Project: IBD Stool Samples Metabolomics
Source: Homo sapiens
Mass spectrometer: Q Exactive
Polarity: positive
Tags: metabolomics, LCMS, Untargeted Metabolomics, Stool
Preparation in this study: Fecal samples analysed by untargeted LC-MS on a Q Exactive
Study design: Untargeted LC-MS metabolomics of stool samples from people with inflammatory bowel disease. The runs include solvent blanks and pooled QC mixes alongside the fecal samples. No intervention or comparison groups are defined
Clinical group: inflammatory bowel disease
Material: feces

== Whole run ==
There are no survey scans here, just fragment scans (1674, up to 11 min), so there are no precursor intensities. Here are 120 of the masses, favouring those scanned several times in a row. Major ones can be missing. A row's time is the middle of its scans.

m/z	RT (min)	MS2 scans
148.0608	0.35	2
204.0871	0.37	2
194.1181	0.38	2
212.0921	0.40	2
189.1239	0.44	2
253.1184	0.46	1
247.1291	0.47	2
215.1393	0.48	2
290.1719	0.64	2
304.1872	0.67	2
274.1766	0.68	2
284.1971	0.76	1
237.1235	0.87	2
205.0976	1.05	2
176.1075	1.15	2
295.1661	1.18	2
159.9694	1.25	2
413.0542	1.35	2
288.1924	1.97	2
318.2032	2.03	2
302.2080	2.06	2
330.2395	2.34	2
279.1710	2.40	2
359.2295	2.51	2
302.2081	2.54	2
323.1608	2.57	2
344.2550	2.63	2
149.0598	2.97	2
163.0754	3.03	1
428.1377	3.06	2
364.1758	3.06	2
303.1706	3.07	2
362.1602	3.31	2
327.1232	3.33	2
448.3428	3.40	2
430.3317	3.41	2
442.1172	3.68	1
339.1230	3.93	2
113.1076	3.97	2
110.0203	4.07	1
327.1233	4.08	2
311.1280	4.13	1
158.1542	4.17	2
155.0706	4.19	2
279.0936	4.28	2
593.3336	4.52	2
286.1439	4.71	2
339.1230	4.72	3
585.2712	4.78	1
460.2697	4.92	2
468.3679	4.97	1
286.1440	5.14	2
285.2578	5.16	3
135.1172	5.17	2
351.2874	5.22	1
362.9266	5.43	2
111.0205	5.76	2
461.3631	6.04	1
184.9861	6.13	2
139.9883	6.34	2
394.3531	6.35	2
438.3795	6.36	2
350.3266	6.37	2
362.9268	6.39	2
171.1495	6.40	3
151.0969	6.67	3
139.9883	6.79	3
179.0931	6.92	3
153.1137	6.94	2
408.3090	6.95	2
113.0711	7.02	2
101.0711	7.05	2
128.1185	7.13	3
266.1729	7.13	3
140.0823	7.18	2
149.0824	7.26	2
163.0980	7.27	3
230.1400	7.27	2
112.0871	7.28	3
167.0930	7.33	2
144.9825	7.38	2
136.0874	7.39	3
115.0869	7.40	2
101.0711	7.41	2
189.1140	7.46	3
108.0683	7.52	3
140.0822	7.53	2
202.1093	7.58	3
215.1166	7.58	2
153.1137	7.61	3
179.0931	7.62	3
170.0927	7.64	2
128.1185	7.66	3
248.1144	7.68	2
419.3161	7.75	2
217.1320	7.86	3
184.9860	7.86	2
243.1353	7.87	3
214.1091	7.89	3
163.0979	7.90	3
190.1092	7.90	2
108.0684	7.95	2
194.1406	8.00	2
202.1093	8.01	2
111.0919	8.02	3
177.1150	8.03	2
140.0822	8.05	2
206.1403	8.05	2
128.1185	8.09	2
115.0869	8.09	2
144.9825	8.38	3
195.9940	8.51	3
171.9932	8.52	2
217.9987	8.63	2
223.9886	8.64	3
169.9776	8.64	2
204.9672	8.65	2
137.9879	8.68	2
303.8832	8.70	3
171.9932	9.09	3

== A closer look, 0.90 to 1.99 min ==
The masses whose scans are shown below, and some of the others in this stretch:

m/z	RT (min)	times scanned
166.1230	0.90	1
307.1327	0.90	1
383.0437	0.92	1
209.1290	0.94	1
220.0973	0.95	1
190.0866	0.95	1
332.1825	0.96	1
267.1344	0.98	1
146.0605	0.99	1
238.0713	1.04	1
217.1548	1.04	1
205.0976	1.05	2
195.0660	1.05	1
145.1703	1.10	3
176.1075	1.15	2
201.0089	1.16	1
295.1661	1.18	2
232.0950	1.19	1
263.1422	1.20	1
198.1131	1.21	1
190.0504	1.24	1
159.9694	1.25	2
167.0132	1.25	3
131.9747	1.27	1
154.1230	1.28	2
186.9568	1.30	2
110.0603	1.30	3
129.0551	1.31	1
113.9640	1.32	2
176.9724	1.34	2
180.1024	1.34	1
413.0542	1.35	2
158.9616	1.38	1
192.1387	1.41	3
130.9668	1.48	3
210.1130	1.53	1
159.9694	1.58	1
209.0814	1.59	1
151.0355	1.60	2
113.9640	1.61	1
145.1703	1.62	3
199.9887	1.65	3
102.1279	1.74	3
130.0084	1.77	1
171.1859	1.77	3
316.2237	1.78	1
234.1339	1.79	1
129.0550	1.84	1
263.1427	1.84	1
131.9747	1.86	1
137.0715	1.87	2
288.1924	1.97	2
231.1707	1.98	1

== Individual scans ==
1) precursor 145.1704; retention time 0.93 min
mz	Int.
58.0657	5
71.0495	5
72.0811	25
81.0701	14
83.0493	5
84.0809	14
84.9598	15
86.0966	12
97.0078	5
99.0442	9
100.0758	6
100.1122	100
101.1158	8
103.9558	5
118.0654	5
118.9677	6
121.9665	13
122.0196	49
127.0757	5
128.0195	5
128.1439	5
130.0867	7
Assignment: Likely formula C8H20N2 ([M+H]+, ion C8H21N2+). Class: Organonitrogen compounds.
Peaks:
- 58.0657 C3H8N+
- 72.0811 C4H10N+
- 86.0966 C5H12N+
- 100.1122 C6H14N+
- 128.1439 C8H18N+

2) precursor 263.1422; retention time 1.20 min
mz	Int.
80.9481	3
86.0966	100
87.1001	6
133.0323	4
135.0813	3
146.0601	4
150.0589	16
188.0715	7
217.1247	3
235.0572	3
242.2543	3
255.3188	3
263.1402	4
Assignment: Likely Leu-met, CSCCC(NC(=O)C(N)CC(C)C)C(=O)O or a close isomer (C11H22N2O3S, [M+H]+).
Structure candidates for C11H22N2O3S [M+H]+, most likely first:
- Leu-met, CSCCC(NC(=O)C(N)CC(C)C)C(=O)O, p=24%
- H-Ile-Met-OH, CCC(C)C(N)C(=O)NC(CCSC)C(=O)O, p=7%
- something else, p=69%
Peaks:
- 86.0966 C5H12N+
- 133.0323 C5H9O2S+
- 150.0589 C5H12NO2S+
- 263.1402 C11H23N2O3S+ (precursor)

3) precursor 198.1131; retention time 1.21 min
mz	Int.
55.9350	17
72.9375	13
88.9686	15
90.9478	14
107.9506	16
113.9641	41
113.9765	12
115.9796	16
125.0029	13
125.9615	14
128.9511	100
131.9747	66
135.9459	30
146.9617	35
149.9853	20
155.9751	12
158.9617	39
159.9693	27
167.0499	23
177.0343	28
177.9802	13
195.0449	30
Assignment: No confident match or formula.

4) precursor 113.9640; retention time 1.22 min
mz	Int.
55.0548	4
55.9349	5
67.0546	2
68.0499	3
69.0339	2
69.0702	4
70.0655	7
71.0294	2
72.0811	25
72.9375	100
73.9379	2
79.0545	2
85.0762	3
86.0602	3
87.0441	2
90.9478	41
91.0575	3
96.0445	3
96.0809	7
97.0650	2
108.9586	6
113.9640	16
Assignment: Likely iron adduct ion: FeC2H4NO+.

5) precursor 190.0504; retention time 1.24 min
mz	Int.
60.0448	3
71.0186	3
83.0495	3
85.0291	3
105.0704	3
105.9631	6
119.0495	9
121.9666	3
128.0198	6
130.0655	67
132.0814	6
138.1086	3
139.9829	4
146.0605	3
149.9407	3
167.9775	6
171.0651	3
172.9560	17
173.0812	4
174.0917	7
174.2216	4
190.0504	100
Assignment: Ion formula probably C10H8NO3+. This scan alone may not settle the call.
Peaks:
- 85.0291 C4H5O2+
- 119.0495 C8H7O+
- 146.0605 C9H8NO+
- 190.0504 C10H8NO3+ (precursor)

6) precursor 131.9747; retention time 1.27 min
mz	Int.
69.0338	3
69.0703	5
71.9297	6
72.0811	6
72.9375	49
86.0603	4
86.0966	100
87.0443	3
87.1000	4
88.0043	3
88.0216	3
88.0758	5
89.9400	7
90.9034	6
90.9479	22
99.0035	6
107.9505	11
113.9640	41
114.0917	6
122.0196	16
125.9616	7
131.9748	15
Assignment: Likely iron adduct ion: FeC2H6NO2+.

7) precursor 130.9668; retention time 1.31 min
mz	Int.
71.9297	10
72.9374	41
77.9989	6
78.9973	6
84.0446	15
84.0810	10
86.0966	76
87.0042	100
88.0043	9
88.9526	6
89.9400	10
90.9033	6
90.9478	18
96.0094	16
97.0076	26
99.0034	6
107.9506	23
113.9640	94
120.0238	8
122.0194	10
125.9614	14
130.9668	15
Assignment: Likely iron adduct ion: FeC2H5NO2+. This scan alone may not settle the call.

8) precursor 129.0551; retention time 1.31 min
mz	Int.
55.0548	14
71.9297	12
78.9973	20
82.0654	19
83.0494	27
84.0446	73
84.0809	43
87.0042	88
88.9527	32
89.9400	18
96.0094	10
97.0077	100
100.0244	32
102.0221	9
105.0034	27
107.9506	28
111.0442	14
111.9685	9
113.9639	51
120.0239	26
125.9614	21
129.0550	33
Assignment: Neutral losses: H2O to 111.0442, CH2O2 to 83.0494, C2H2O3 to 55.0548. Small ions: 111.0442 C6H7O2+, 84.0446 C4H6NO+, 83.0494 C5H7O+, 55.0548 C4H7+. Possible markers: 84.0446 (glutamate or glutamine fragment).

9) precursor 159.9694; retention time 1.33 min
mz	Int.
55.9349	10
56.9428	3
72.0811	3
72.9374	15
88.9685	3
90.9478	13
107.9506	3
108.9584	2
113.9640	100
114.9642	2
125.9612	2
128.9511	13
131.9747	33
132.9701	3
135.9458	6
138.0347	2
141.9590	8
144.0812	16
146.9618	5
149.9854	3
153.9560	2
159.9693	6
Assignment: Reads as inorganic or metal-containing ion.

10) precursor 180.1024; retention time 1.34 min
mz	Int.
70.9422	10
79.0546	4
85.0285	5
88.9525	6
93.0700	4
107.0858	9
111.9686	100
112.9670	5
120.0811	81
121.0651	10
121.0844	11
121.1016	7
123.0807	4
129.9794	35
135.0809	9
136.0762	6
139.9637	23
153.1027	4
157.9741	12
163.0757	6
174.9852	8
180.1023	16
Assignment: [M+H]+ of C10H13NO2: Methyl l-phenylalaninate, COC(=O)C(N)Cc1ccccc1. Some main peaks are unassigned, so the spectrum may be mixed.

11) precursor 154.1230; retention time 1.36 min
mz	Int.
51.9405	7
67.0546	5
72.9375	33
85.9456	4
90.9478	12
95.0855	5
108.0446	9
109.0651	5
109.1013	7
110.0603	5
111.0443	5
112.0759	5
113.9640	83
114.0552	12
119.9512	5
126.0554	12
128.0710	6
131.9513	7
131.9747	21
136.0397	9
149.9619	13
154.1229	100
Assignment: Ion formula probably C9H16NO+. This scan alone may not settle the call. Some main peaks are unassigned, so the spectrum may be mixed.

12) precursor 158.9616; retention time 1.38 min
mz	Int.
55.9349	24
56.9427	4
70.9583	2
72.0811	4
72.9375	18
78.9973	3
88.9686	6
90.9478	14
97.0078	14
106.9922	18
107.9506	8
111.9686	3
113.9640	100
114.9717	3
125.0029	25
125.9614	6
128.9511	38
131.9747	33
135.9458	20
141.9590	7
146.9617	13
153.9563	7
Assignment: Reads as salt cluster ion.

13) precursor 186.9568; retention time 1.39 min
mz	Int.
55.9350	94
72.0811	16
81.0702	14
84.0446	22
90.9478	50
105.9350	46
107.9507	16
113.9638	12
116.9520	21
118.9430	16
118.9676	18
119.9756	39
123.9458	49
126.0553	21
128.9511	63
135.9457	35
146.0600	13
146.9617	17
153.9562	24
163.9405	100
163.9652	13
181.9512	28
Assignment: Reads as inorganic or metal-containing ion.

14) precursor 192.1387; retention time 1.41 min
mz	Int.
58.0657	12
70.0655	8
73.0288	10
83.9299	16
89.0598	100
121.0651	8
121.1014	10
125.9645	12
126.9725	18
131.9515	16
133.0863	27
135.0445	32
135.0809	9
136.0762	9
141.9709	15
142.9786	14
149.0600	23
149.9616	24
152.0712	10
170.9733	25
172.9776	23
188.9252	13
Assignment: Ion formula C12H18NO+; adduct and structure open. This scan alone may not settle the call. Some main peaks are unassigned, so the spectrum may be mixed.

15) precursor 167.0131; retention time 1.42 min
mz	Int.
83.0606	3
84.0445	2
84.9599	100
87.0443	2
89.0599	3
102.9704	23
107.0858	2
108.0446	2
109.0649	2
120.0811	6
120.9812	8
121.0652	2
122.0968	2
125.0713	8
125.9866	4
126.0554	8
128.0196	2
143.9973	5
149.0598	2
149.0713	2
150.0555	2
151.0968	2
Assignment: Likely calcium adduct ion: CaC5H7N2O2+.

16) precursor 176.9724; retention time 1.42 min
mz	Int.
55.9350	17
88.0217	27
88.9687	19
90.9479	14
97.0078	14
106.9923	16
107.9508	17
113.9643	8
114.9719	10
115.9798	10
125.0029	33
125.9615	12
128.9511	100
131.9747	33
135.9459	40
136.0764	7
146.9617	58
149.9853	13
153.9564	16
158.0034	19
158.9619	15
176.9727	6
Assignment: Reads as inorganic or metal-containing ion.

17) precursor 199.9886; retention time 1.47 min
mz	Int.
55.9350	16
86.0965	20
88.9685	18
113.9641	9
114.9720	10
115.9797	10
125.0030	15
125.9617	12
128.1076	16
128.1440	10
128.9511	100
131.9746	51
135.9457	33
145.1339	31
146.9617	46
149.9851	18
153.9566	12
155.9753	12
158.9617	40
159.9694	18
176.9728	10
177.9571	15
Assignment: Reads as inorganic or metal-containing ion.

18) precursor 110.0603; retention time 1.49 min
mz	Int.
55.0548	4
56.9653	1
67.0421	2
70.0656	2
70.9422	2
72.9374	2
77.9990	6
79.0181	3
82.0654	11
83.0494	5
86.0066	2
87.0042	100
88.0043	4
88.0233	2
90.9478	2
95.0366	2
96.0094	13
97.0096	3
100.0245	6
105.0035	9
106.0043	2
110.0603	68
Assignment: Ion formula probably C6H8NO+. This scan alone may not settle the call. Some main peaks are unassigned, so the spectrum may be mixed.

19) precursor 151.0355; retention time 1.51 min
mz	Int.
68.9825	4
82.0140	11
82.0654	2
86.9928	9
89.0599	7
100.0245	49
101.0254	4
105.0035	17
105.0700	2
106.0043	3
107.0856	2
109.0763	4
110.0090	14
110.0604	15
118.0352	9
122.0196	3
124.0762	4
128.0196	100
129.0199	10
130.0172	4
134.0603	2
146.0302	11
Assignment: Likely magnesium adduct ion: MgC5H7N2O2+.

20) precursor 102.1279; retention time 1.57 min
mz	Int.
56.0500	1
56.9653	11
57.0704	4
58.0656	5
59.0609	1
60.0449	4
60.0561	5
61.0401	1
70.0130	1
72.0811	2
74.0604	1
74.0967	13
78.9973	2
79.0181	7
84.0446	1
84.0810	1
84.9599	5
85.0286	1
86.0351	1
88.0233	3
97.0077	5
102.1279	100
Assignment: [M+H]+ of C6H15N; best candidate, uncertain: Triethylamine, CCN(CC)CC.

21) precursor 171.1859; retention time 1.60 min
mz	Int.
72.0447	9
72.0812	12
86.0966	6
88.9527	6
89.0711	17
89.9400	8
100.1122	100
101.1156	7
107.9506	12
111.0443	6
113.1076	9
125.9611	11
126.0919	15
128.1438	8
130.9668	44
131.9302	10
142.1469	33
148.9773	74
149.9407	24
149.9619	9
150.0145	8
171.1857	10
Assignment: Likely formula C10H22N2 ([M+H]+, ion C10H23N2+). Some main peaks are unassigned, so the spectrum may be mixed.

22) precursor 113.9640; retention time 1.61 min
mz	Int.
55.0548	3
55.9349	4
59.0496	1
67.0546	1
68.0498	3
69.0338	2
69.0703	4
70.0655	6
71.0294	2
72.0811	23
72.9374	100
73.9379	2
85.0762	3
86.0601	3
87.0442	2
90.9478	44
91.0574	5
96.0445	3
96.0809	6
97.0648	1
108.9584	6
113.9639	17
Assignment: Likely iron adduct ion: FeC2H4NO+.

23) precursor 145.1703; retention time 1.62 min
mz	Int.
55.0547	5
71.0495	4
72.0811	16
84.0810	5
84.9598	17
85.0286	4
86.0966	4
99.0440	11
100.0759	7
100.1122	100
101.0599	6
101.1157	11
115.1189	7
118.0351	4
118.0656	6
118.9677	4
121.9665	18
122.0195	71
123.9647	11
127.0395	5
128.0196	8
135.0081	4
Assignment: Likely formula C8H20N2 ([M+H]+, ion C8H21N2+). Some main peaks are unassigned, so the spectrum may be mixed.

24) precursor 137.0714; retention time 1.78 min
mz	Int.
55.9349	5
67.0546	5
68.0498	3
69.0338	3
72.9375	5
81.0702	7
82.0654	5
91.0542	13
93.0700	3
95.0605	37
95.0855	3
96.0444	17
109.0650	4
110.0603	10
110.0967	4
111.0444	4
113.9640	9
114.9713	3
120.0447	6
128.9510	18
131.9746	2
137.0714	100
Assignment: Ion formula C7H9N2O+; adduct and structure open.
Peaks:
- 67.0546 C5H7+
- 68.0498 C4H6N+
- 69.0338 C4H5O+
- 81.0702 C6H9+
- 82.0654 C5H8N+
- 95.0605 C5H7N2+
- 96.0444 C5H6NO+
- 110.0603 C6H8NO+
- 120.0447 C7H6NO+
- 137.0714 C7H9N2O+ (precursor)

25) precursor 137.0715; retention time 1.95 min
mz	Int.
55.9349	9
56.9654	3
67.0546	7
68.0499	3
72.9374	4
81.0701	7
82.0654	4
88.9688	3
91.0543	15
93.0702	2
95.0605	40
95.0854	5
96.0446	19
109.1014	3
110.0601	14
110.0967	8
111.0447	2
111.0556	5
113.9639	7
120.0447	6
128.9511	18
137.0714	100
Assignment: Ion formula C7H9N2O+; adduct and structure open.
Peaks:
- 67.0546 C5H7+
- 68.0499 C4H6N+
- 81.0701 C6H9+
- 82.0654 C5H8N+
- 95.0605 C5H7N2+
- 96.0446 C5H6NO+
- 110.0601 C6H8NO+
- 111.0556 C5H7N2O+
- 120.0447 C7H6NO+
- 137.0714 C7H9N2O+ (precursor)

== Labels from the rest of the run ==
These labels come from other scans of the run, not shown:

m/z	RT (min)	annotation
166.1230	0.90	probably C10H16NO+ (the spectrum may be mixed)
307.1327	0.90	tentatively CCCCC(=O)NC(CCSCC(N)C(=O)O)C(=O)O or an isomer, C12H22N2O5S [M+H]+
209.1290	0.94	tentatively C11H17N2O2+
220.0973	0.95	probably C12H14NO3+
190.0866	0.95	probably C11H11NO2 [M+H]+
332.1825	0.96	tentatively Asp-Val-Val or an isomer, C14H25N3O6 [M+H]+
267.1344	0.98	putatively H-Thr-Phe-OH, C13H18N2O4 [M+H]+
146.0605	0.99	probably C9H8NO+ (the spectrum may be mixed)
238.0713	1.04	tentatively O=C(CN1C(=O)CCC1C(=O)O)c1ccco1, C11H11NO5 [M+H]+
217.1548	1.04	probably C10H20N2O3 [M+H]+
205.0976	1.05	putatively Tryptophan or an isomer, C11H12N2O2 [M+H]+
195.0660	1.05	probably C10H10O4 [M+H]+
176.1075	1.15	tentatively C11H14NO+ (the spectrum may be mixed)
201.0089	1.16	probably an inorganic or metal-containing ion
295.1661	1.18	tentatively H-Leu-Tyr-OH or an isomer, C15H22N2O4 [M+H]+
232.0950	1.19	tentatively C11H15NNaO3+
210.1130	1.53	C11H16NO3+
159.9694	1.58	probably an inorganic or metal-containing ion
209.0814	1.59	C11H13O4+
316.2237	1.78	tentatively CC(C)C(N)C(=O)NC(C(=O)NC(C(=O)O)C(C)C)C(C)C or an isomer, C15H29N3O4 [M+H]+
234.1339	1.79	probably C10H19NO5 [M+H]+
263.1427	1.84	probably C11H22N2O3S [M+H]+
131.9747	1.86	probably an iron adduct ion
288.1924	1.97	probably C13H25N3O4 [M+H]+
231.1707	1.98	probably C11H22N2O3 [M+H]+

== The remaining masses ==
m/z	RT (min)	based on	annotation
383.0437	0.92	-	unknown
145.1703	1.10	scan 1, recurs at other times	probably C8H20N2 [M+H]+ (perhaps background, or a peak's tail)
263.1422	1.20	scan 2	likely Leu-met or an isomer, C11H22N2O3S [M+H]+
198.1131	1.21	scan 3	unknown
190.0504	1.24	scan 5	tentatively C10H8NO3+
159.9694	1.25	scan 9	probably an inorganic or metal-containing ion
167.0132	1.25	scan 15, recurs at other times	probably a calcium adduct ion (perhaps background, or a peak's tail)
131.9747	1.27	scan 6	probably an iron adduct ion
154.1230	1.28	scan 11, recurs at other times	tentatively C9H16NO+ (the spectrum may be mixed) (perhaps background, or a peak's tail)
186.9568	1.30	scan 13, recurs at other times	probably an inorganic or metal-containing ion (perhaps background, or a peak's tail)
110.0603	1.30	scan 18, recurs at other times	tentatively C6H8NO+ (the spectrum may be mixed) (perhaps background, or a peak's tail)
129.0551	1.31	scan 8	unknown
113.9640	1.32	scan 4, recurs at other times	probably an iron adduct ion (perhaps background, or a peak's tail)
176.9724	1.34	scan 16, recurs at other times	probably an inorganic or metal-containing ion (perhaps background, or a peak's tail)
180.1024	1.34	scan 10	likely Methyl l-phenylalaninate, C10H13NO2 [M+H]+ (the spectrum may be mixed)
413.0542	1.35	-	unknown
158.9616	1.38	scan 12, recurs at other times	probably a salt cluster ion (perhaps background, or a peak's tail)
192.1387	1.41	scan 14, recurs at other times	probably C12H18NO+ (the spectrum may be mixed) (perhaps background, or a peak's tail)
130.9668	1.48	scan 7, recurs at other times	probably an iron adduct ion (perhaps background, or a peak's tail)
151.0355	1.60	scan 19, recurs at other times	probably a magnesium adduct ion (perhaps background, or a peak's tail)
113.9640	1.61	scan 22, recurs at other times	probably an iron adduct ion (perhaps background, or a peak's tail)
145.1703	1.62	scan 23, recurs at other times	probably C8H20N2 [M+H]+ (the spectrum may be mixed) (perhaps background, or a peak's tail)
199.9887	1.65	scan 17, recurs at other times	probably an inorganic or metal-containing ion (perhaps background, or a peak's tail)
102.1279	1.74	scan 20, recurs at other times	tentatively Triethylamine, C6H15N [M+H]+, usually a lab contaminant (perhaps background, or a peak's tail)
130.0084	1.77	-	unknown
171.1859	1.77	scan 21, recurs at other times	probably C10H22N2 [M+H]+ (the spectrum may be mixed) (perhaps background, or a peak's tail)
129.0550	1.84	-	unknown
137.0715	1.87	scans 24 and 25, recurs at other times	C7H9N2O+ (perhaps background, or a peak's tail)